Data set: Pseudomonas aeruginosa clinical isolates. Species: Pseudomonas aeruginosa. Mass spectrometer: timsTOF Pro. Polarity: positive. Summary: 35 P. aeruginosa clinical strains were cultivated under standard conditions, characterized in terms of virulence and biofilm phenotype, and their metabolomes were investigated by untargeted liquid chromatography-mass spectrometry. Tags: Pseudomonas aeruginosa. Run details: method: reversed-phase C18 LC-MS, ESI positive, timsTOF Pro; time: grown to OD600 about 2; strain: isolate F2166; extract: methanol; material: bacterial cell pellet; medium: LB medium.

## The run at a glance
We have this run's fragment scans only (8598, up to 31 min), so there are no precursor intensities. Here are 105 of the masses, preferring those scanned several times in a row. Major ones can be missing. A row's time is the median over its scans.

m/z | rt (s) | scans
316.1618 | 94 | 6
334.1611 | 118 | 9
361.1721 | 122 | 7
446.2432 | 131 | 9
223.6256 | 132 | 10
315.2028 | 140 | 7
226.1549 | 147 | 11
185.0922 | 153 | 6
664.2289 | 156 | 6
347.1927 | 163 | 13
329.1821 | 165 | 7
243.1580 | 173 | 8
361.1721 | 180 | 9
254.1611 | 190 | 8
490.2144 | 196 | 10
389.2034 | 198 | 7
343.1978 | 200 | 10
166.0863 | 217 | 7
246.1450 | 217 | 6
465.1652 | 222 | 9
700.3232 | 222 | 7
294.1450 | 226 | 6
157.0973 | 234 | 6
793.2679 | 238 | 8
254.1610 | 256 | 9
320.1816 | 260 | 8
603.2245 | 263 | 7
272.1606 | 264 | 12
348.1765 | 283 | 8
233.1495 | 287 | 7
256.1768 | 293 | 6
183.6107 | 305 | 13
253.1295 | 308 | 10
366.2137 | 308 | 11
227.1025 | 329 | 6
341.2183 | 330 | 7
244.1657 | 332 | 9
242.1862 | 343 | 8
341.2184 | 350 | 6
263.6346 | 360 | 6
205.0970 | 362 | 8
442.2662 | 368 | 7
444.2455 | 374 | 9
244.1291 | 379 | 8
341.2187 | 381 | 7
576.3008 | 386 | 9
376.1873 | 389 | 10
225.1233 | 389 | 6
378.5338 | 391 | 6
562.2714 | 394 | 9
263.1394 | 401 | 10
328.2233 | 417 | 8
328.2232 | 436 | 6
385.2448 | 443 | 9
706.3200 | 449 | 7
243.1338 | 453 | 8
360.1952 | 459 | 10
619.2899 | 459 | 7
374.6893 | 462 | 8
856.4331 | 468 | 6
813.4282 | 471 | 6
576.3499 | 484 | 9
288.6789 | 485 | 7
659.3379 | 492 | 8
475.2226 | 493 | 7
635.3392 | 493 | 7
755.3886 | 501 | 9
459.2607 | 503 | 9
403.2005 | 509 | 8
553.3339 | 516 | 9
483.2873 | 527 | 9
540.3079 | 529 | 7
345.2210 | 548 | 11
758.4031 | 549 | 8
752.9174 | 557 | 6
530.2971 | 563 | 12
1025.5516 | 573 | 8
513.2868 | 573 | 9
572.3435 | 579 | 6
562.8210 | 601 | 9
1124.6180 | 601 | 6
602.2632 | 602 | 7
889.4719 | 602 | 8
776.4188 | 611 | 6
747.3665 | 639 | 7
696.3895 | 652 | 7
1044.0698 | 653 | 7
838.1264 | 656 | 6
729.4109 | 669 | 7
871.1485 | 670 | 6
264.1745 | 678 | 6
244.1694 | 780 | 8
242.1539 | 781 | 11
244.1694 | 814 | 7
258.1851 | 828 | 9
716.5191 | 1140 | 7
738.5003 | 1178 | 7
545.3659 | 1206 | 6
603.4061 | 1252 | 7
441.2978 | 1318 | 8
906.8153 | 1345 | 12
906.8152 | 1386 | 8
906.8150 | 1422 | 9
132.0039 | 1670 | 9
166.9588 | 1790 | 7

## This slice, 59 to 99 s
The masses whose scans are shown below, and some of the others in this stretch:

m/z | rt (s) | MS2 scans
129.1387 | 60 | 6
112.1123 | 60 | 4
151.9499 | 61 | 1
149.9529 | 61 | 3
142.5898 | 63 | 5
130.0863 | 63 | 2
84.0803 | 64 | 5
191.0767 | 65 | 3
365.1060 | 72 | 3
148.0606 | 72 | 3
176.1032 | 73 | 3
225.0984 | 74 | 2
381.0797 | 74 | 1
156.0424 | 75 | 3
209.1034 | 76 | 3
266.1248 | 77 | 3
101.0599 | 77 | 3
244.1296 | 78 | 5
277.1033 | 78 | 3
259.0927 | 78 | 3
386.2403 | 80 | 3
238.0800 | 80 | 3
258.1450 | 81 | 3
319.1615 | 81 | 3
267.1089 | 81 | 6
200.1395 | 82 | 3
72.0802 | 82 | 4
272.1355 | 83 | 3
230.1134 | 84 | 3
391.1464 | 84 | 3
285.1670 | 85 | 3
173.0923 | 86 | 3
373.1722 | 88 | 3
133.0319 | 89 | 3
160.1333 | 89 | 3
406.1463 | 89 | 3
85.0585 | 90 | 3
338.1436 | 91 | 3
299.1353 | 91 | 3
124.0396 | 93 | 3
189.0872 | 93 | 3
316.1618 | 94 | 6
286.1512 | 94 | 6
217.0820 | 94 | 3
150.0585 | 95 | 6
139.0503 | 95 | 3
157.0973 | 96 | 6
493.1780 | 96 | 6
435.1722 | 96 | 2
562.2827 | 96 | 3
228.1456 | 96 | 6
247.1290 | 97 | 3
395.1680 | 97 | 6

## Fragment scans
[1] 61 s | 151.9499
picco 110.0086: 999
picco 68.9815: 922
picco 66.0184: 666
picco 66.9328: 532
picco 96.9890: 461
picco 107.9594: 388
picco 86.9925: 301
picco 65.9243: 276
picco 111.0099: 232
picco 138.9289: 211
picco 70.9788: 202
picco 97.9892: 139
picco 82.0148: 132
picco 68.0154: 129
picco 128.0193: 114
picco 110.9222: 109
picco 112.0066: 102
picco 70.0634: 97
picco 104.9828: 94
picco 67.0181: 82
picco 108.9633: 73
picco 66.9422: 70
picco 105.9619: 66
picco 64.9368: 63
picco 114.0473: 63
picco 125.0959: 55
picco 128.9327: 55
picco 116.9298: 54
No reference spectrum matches. No formula scored well. Losses from the precursor: CO2 to 107.9594.

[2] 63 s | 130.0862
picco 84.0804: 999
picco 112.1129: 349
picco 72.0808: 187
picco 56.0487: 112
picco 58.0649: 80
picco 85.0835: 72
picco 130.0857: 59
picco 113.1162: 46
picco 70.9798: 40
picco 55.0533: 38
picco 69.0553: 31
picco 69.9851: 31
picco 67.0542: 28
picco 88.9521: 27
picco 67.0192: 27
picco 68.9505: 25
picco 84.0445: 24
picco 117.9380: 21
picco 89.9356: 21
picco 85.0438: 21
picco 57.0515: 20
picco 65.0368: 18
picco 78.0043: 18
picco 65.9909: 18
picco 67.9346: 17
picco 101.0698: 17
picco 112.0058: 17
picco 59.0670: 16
Ion C6H12NO2+, likely [M+H]+ of C6H11NO2; structure open.
Peak assignments:
  56.0487 = C3H6N+ (loss of C3H6O2)
  58.0649 = C3H8N+ (loss of C3H4O2)
  72.0808 = C4H10N+ (loss of C2H2O2)
  84.0804 = C5H10N+ (loss of CH2O2)
  130.0857 = precursor
Candidates for C6H11NO2 [M+H]+, with the chance of each:
  Pipecolic acid, O=C(O)C1CCCCN1 27%
  not listed 73%

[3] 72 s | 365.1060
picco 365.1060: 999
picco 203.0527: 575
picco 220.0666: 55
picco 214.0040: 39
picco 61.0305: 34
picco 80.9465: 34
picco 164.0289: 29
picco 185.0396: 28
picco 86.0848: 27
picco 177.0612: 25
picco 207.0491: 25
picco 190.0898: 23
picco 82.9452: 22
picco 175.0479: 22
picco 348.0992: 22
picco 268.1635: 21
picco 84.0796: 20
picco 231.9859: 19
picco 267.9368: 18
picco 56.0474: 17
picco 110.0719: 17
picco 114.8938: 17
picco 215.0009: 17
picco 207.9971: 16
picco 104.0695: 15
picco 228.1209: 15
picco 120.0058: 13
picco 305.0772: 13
Composition C12H22NaO11+; not identified further.
Peak assignments:
  203.0527 = C6H12NaO6+
  365.1060 = precursor

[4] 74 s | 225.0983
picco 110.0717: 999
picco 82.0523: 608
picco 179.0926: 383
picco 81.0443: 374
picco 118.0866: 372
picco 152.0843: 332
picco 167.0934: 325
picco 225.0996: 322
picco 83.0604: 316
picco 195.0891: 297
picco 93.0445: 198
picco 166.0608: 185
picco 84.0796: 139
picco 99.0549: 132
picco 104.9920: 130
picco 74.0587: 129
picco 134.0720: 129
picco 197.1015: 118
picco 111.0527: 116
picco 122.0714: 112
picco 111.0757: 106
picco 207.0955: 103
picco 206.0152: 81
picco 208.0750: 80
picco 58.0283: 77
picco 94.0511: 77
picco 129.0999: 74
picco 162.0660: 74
Ion C9H13N4O3+, likely [M+H]+ of C9H12N4O3; structure open.
Peak assignments:
  58.0283 = C2H4NO+
  81.0443 = C4H5N2+
  83.0604 = C4H7N2+
  93.0445 = C5H5N2+
  99.0549 = C4H7N2O+
  110.0717 = C5H8N3+
  122.0714 = C6H8N3+
  134.0720 = C7H8N3+ (loss of C2H5NO3)
  162.0660 = C8H8N3O+ (loss of CH5NO2)
  166.0608 = C7H8N3O2+ (loss of C2H5NO)
  167.0934 = C7H11N4O+ (loss of C2H2O2)
  179.0926 = C8H11N4O+ (loss of CH2O2)
  225.0996 = precursor

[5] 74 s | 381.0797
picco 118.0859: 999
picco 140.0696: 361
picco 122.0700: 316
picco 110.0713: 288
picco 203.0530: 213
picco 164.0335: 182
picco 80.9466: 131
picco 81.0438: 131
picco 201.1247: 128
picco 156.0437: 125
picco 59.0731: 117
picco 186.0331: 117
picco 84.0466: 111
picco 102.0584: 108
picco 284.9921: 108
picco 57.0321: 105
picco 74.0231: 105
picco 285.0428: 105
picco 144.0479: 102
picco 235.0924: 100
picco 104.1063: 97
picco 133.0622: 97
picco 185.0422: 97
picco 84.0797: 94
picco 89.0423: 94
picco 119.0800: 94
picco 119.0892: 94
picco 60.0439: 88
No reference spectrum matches. No formula scored well. Fragments with one fitting formula: 118.0859 C5H12NO2+, 110.0713 C5H8N3+, 104.1063 C5H14NO+, 74.0231 C2H4NO2+, 60.0439 C2H6NO+. Often a marker: 110.0713 (histidine immonium); isomers are possible.

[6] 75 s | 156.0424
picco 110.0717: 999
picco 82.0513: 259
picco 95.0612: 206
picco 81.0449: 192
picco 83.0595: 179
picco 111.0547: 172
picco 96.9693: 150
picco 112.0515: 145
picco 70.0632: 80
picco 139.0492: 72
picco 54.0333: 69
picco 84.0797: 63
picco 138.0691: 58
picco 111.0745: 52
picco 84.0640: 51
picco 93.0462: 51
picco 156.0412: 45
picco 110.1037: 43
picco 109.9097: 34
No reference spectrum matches. No formula scored well. Losses from the precursor: C3H9N to 96.9693. Fragments with one fitting formula: 81.0449 C4H5N2+, 54.0333 C3H4N+.

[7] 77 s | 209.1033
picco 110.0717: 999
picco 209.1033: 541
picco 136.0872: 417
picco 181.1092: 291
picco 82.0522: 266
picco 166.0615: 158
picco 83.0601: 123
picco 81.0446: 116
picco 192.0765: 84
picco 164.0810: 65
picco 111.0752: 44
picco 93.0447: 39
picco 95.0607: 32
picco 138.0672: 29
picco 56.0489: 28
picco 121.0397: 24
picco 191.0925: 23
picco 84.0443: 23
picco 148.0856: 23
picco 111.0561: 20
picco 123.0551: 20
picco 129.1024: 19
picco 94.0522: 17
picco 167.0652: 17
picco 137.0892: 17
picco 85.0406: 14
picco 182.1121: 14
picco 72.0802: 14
Composition C9H13N4O2+; not identified further. Likely class: Carboxylic acids and derivatives.
Peak assignments:
  81.0446 = C4H5N2+
  83.0601 = C4H7N2+
  110.0717 = C5H8N3+ (loss of C4H5NO2)
  136.0872 = C7H10N3+ (loss of C2H3NO2)
  166.0615 = C7H8N3O2+ (loss of C2H5N)
  181.1092 = C8H13N4O+ (loss of CO)
  192.0765 = C9H10N3O2+ (loss of NH3)
  209.1033 = precursor

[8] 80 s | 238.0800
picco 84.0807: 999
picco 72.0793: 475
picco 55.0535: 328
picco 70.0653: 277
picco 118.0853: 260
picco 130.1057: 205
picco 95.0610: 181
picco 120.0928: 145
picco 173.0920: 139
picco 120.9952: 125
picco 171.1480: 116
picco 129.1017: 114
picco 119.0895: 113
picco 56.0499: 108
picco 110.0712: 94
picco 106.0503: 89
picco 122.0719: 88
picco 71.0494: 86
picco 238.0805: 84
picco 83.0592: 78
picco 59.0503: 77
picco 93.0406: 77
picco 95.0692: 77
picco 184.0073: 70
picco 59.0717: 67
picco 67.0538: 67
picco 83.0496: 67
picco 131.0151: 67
Composition C8H13N3NaO4+; not identified further. This ion alone may not settle the call.
Peak assignments:
  55.0535 = C4H7+
  56.0499 = C3H6N+
  67.0538 = C5H7+
  70.0653 = C4H8N+
  71.0494 = C4H7O+
  83.0496 = C5H7O+
  84.0807 = C5H10N+
  95.0610 = C5H7N2+
  106.0503 = C3H8NO3+
  110.0712 = C5H8N3+
  122.0719 = C6H8N3+
  129.1017 = C6H13N2O+
  173.0920 = C7H13N2O3+ (loss of CNNaO)
  238.0805 = precursor

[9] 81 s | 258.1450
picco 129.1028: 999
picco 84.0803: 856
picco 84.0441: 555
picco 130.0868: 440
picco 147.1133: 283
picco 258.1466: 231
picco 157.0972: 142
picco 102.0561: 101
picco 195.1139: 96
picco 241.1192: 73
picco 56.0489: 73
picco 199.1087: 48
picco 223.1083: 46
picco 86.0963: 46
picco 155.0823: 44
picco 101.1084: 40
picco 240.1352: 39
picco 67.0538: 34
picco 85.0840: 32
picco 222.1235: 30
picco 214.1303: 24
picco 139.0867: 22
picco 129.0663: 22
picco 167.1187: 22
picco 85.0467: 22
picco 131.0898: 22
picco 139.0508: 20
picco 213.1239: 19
Composition C11H20N3O4+; not identified further.
Peak assignments:
  56.0489 = C3H6N+
  84.0441 = C4H6NO+
  84.0803 = C5H10N+
  86.0963 = C5H12N+
  129.1028 = C6H13N2O+
  130.0868 = C6H12NO2+
  147.1133 = C6H15N2O2+
  155.0823 = C7H11N2O2+
  157.0972 = C7H13N2O2+
  195.1139 = C10H15N2O2+ (loss of CH5NO2)
  199.1087 = C9H15N2O3+ (loss of C2H5NO)
  223.1083 = C11H15N2O3+ (loss of H2O + NH3)
  241.1192 = C11H17N2O4+ (loss of NH3)
  258.1466 = precursor

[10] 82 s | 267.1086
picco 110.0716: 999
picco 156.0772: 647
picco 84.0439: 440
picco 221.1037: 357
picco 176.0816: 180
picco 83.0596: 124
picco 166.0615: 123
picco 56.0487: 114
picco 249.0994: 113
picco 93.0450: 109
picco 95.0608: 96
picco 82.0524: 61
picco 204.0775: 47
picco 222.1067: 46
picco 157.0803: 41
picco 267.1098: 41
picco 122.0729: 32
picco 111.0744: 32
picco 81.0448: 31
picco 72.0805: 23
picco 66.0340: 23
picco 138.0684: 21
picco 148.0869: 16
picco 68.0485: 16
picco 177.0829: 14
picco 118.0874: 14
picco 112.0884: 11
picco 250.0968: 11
Composition C11H15N4O4+; not identified further.
Peak assignments:
  56.0487 = C3H6N+
  83.0596 = C4H7N2+
  84.0439 = C4H6NO+
  93.0450 = C5H5N2+
  95.0608 = C5H7N2+
  110.0716 = C5H8N3+
  156.0772 = C6H10N3O2+
  166.0615 = C7H8N3O2+
  176.0816 = C9H10N3O+ (loss of C2H5NO3)
  204.0775 = C10H10N3O2+ (loss of CH5NO2)
  221.1037 = C10H13N4O2+ (loss of CH2O2)
  249.0994 = C11H13N4O3+ (loss of H2O)
  267.1098 = precursor

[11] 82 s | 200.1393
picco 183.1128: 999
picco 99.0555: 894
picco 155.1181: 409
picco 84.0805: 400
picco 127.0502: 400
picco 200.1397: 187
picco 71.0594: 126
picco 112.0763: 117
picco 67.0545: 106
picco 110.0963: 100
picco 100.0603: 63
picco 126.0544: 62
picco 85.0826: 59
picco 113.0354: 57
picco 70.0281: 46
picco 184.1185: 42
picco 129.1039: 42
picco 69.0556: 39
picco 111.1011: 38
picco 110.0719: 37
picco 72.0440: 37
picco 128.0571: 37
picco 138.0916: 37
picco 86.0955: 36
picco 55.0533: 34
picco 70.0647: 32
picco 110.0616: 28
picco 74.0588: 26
Composition C9H18N3O2+; not identified further.
Peak assignments:
  67.0545 = C5H7+
  70.0281 = C3H4NO+
  84.0805 = C5H10N+
  99.0555 = C4H7N2O+
  110.0963 = C7H12N+ (loss of C2H6N2O2)
  112.0763 = C6H10NO+ (loss of C3H8N2O)
  113.0354 = C4H5N2O2+ (loss of C5H13N)
  126.0544 = C6H8NO2+ (loss of C3H10N2)
  127.0502 = C5H7N2O2+ (loss of C4H11N)
  155.1181 = C8H15N2O+ (loss of CH3NO)
  183.1128 = C9H15N2O2+ (loss of NH3)
  200.1397 = precursor
Candidates for C9H17N3O2 [M+H]+, with the chance of each:
  3-(4-aminobutyl)-6-methylpiperazine-2,5-dione, CC1NC(=O)C(CCCCN)NC1=O 27%
  not listed 73%

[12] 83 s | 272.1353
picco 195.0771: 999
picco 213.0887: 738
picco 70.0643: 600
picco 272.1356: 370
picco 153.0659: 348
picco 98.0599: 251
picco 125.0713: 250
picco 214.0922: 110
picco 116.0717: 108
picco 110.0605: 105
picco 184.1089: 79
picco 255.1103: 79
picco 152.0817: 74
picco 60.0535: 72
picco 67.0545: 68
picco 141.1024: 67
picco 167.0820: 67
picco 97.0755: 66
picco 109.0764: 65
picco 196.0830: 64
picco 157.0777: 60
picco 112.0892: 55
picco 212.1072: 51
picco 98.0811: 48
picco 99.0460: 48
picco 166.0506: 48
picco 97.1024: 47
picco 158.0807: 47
Ion C10H18N5O4+, likely [M+H]+ of C10H17N5O4; structure open. Likely class: Carboxylic acids and derivatives.
Peak assignments:
  67.0545 = C5H7+
  70.0643 = C4H8N+
  97.0755 = C5H9N2+
  98.0599 = C5H8NO+
  109.0764 = C6H9N2+
  110.0605 = C6H8NO+
  125.0713 = C6H9N2O+
  141.1024 = C7H13N2O+
  152.0817 = C7H10N3O+
  153.0659 = C7H9N2O2+
  158.0807 = C7H12NO3+
  166.0506 = C8H8NO3+
  167.0820 = C8H11N2O2+
  184.1089 = C8H14N3O2+ (loss of C2H4N2O2)
  195.0771 = C9H11N2O3+ (loss of CH7N3O)
  272.1356 = precursor
Candidates for C10H17N5O4 [M+H]+, with the chance of each:
  cyclo(L-arginyl-aspartyl), N=C(N)NCCCC1NC(=O)C(CC(=O)O)NC1=O 39%
  not listed 61%

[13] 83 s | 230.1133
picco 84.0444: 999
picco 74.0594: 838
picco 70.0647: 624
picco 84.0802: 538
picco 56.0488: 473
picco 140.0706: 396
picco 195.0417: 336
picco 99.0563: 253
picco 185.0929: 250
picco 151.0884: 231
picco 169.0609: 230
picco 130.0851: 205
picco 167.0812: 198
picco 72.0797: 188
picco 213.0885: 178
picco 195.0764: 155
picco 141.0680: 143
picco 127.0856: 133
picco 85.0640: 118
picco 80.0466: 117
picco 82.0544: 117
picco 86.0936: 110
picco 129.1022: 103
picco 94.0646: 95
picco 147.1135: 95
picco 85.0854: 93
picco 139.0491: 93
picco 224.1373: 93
Composition C9H16N3O4+; not identified further.
Peak assignments:
  56.0488 = C3H6N+
  70.0647 = C4H8N+
  74.0594 = C3H8NO+
  84.0444 = C4H6NO+
  84.0802 = C5H10N+
  85.0640 = C5H9O+
  94.0646 = C6H8N+
  99.0563 = C4H7N2O+
  129.1022 = C6H13N2O+
  140.0706 = C7H10NO2+ (loss of C2H6N2O2)
  147.1135 = C6H15N2O2+ (loss of C3HNO2)
  167.0812 = C8H11N2O2+ (loss of CH5NO2)
  169.0609 = C7H9N2O3+ (loss of C2H7NO)
  185.0929 = C8H13N2O3+ (loss of CH3NO)
  195.0764 = C9H11N2O3+ (loss of H2O + NH3)

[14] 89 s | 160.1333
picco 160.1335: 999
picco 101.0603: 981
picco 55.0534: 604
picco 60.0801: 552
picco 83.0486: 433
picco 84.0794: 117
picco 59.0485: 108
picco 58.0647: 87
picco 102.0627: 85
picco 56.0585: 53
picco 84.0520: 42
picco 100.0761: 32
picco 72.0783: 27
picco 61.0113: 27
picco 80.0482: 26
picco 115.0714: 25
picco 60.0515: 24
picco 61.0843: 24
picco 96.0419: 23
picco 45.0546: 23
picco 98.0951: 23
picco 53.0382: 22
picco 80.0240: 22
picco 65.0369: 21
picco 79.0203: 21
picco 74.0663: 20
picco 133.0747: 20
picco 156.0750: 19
Level 2: 5-Aminovaleric acid betaine | C8H17NO2 | [M+H]+ | C[N+](C)(C)CCCCC(=O)[O-] Could also be 4-aminovaleric acid betaine (CC(CCC(=O)[O-])[N+](C)(C)C).
Peak assignments:
  55.0534 = C4H7+
  59.0485 = C3H7O+
  60.0801 = C3H10N+
  83.0486 = C5H7O+
  101.0603 = C5H9O2+ (loss of C3H9N)
  160.1335 = precursor

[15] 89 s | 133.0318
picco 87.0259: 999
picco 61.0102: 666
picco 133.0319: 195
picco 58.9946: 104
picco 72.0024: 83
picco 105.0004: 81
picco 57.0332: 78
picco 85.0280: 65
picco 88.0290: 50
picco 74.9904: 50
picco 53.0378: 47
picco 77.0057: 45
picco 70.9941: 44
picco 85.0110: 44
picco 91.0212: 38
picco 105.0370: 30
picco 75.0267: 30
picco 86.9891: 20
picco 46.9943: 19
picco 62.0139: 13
Ion C5H9O2S+, likely [M+H]+ of C5H8O2S; structure open.
Peak assignments:
  53.0378 = C4H5+ (loss of CH4O2S)
  57.0332 = C3H5O+ (loss of C2H4OS)
  58.9946 = C2H3S+ (loss of C3H6O2)
  61.0102 = C2H5S+ (loss of C3H4O2)
  70.9941 = C3H3S+ (loss of C2H6O2)
  74.9904 = C2H3OS+ (loss of C3H6O)
  77.0057 = C2H5OS+ (loss of C3H4O)
  85.0110 = C4H5S+ (loss of CH4O2)
  85.0280 = C4H5O2+ (loss of CH4S)
  87.0259 = C4H7S+ (loss of CH2O2)
  105.0004 = C3H5O2S+ (loss of C2H4)
  133.0319 = precursor
Candidates for C5H8O2S [M+H]+, with the chance of each:
  3-methylsulfanyloxolan-2-one, CSC1CCOC1=O 42%
  not listed 58%

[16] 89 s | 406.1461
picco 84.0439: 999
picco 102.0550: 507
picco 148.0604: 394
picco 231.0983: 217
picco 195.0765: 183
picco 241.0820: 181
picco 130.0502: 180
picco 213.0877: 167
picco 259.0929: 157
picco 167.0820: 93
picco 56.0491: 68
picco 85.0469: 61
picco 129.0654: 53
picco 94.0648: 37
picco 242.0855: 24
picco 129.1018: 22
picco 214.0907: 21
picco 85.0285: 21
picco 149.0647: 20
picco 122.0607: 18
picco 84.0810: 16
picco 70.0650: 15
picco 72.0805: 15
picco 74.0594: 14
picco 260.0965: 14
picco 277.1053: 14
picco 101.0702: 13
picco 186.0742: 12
[M+H]+ of C15H23N3O10; probably H-Glu-Glu-Glu-OH, NC(CCC(=O)O)C(=O)NC(CCC(=O)O)C(=O)NC(CCC(=O)O)C(=O)O or a near isomer.
Peak assignments:
  56.0491 = C3H6N+
  84.0439 = C4H6NO+
  102.0550 = C4H8NO2+
  129.0654 = C5H9N2O2+
  130.0502 = C5H8NO3+
  148.0604 = C5H10NO4+
  167.0820 = C8H11N2O2+
  195.0765 = C9H11N2O3+
  213.0877 = C9H13N2O4+
  231.0983 = C9H15N2O5+
  241.0820 = C10H13N2O5+
  259.0929 = C10H15N2O6+

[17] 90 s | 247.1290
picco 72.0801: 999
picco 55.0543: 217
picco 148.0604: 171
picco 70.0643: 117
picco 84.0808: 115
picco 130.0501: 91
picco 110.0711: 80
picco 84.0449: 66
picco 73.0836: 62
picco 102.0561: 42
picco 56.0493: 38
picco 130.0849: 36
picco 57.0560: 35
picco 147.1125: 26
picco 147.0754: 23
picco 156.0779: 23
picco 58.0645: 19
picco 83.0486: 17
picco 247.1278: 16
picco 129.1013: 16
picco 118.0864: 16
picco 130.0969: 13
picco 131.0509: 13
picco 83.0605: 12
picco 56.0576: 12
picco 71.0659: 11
Ion C10H19N2O5+, likely [M+H]+ of C10H18N2O5; structure open. Likely class: Carboxylic acids and derivatives.
Peak assignments:
  55.0543 = C4H7+
  70.0643 = C4H8N+
  72.0801 = C4H10N+
  84.0449 = C4H6NO+
  84.0808 = C5H10N+
  130.0501 = C5H8NO3+
  148.0604 = C5H10NO4+ (loss of C5H9NO)
  247.1278 = precursor

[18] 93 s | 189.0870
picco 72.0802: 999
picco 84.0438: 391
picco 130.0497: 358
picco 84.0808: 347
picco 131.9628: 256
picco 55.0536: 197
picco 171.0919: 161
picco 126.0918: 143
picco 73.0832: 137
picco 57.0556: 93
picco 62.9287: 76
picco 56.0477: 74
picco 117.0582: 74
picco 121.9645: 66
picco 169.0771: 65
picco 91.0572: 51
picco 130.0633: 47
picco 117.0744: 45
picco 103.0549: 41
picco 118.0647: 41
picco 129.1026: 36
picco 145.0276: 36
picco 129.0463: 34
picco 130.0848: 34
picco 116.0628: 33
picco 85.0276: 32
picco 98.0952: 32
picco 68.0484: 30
Ion C7H13N2O4+, likely [M+H]+ of C7H12N2O4; structure open.
Peak assignments:
  55.0536 = C4H7+
  72.0802 = C4H10N+
  84.0438 = C4H6NO+
  84.0808 = C5H10N+
  130.0497 = C5H8NO3+ (loss of C2H5NO)
Candidates for C7H12N2O4 [M+H]+, with the chance of each:
  Aceglutamide, CC(=O)NC(CCC(N)=O)C(=O)O 17%
  5-acetamido-2-amino-5-oxopentanoic acid, CC(=O)NC(=O)CCC(N)C(=O)O 4%
  not listed 79%

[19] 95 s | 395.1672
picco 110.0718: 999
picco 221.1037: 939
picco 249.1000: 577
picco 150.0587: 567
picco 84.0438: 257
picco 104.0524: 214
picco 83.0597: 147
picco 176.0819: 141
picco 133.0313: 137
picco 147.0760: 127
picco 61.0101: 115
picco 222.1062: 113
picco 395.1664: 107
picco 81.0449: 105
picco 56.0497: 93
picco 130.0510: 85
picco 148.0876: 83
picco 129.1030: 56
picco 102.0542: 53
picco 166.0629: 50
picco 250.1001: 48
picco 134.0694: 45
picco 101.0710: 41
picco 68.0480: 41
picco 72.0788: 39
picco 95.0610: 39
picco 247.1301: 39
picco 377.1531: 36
Ion C16H23N6O6+, likely [M+H]+ of C16H22N6O6; structure open.
Peak assignments:
  56.0497 = C3H6N+
  81.0449 = C4H5N2+
  83.0597 = C4H7N2+
  84.0438 = C4H6NO+
  101.0710 = C4H9N2O+
  102.0542 = C4H8NO2+
  110.0718 = C5H8N3+
  129.1030 = C6H13N2O+
  147.0760 = C5H11N2O3+
  148.0876 = C8H10N3+
  176.0819 = C9H10N3O+
  221.1037 = C10H13N4O2+
  395.1664 = precursor
Candidates, with the chance of each:
  NC(=O)CCC(NC(=O)C(Cc1cnc[nH]1)NC(=O)C1CCC(=O)N1)C(=O)O as [M+H]+ (in silico) 15%
  NC(=O)CCC(NC(=O)C(Cc1cnc[nH]1)NC(=O)C(N)CCC(=O)O)C(=O)O as [M+H-H2O]+ 5%
  not listed 80%

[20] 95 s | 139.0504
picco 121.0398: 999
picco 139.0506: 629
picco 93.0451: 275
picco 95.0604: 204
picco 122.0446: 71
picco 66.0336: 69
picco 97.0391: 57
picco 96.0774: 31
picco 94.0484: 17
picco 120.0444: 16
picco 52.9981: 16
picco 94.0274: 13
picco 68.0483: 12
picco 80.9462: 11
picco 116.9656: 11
C6H6N2O2, seen as [M+H]+. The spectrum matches Urocanic acid, O=C(O)C=Cc1c[nH]cn1 (MSI level 2).
Peak assignments:
  66.0336 = C4H4N+ (loss of C2H3NO2)
  93.0451 = C5H5N2+ (loss of CH2O2)
  95.0604 = C5H7N2+ (loss of CO2)
  97.0391 = C4H5N2O+ (loss of C2H2O)
  121.0398 = C6H5N2O+ (loss of H2O)
  139.0506 = precursor

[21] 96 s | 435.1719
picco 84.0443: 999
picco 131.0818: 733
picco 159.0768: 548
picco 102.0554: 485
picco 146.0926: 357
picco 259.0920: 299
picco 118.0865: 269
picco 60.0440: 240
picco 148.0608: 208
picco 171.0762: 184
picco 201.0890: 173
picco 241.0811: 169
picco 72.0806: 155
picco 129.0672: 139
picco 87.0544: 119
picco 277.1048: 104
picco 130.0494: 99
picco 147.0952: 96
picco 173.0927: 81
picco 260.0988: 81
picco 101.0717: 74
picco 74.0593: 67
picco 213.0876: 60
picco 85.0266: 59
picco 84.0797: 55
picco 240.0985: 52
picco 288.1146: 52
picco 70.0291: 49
Ion C16H27N4O10+, likely [M+H]+ of C16H26N4O10; structure open. Likely class: Polypeptides.
Peak assignments:
  60.0440 = C2H6NO+
  70.0291 = C3H4NO+
  72.0806 = C4H10N+
  74.0593 = C3H8NO+
  84.0443 = C4H6NO+
  87.0544 = C3H7N2O+
  101.0717 = C4H9N2O+
  102.0554 = C4H8NO2+
  118.0865 = C5H12NO2+
  130.0494 = C5H8NO3+
  131.0818 = C5H11N2O2+
  146.0926 = C5H12N3O2+
  148.0608 = C5H10NO4+
  159.0768 = C6H11N2O3+
  171.0762 = C7H11N2O3+
  173.0927 = C7H13N2O3+
  201.0890 = C11H11N3O+•
  213.0876 = C9H13N2O4+
  240.0985 = C10H14N3O4+
  241.0811 = C10H13N2O5+
  259.0920 = C10H15N2O6+
  260.0988 = C7H18NO9+
  277.1048 = C13H15N3O4+•
Candidates for C16H26N4O10 [M+H]+, with the chance of each:
  CC(NC(=O)C(N)CO)C(=O)NC(CCC(=O)O)C(=O)NC(CCC(=O)O)C(=O)O (in silico) 13%
  not listed 87%

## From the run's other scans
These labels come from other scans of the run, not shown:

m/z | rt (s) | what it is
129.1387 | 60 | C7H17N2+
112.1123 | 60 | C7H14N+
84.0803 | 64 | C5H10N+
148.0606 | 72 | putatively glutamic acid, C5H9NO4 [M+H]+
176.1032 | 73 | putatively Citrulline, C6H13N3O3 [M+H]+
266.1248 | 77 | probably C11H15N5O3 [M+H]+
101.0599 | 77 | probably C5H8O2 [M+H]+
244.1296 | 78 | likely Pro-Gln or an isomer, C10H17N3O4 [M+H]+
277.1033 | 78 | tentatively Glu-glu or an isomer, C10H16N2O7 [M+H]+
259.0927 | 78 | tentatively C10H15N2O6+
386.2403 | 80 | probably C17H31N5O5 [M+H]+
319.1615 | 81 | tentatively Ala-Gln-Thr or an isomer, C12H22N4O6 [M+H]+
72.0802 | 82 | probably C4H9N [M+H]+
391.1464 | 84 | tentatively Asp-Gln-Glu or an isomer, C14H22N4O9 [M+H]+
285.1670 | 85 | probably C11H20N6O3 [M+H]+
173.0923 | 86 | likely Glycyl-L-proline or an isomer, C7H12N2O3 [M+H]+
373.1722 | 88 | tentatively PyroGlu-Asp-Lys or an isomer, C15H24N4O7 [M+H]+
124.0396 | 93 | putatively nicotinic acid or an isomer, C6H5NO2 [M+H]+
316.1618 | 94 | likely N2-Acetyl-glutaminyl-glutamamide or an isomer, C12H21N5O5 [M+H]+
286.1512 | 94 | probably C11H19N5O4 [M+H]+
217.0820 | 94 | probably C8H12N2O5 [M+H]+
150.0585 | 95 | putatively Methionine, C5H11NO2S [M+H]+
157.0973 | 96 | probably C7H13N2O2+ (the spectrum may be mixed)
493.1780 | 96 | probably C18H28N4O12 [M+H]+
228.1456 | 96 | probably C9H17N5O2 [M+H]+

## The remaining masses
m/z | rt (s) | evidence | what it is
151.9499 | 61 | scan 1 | not assigned
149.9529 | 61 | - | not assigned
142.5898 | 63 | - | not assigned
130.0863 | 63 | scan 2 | probably C6H11NO2 [M+H]+
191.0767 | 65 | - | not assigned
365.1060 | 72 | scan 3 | C12H22NaO11+
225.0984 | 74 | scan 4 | probably C9H12N4O3 [M+H]+
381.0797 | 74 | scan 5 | not assigned
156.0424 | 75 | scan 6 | not assigned
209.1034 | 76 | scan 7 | C9H13N4O2+
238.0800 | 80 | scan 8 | probably C8H13N3NaO4+
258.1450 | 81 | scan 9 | C11H20N3O4+
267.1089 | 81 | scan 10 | C11H15N4O4+
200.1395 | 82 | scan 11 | C9H18N3O2+
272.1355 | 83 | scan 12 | probably C10H17N5O4 [M+H]+
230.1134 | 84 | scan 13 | C9H16N3O4+
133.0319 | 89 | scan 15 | probably C5H8O2S [M+H]+
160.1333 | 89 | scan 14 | putatively 5-Aminovaleric acid betaine or an isomer, C8H17NO2 [M+H]+
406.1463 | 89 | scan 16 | likely H-Glu-Glu-Glu-OH or an isomer, C15H23N3O10 [M+H]+
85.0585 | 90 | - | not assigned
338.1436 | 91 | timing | probably [M+Na]+ of the molecule that gives 316.1618 (likely N2-Acetyl-glutaminyl-glutamamide or an isomer)
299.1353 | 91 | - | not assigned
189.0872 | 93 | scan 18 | probably C7H12N2O4 [M+H]+
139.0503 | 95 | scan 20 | putatively Urocanic acid, C6H6N2O2 [M+H]+
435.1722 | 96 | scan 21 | probably C16H26N4O10 [M+H]+
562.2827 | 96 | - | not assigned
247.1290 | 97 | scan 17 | probably C10H18N2O5 [M+H]+
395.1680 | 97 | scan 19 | probably C16H22N6O6 [M+H]+

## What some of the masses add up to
- At 94 s, 2 masses probably come from one molecule, likely N2-Acetyl-glutaminyl-glutamamide or an isomer (C12H21N5O5): 316.1618 [M+H]+ and 338.1436 [M+Na]+.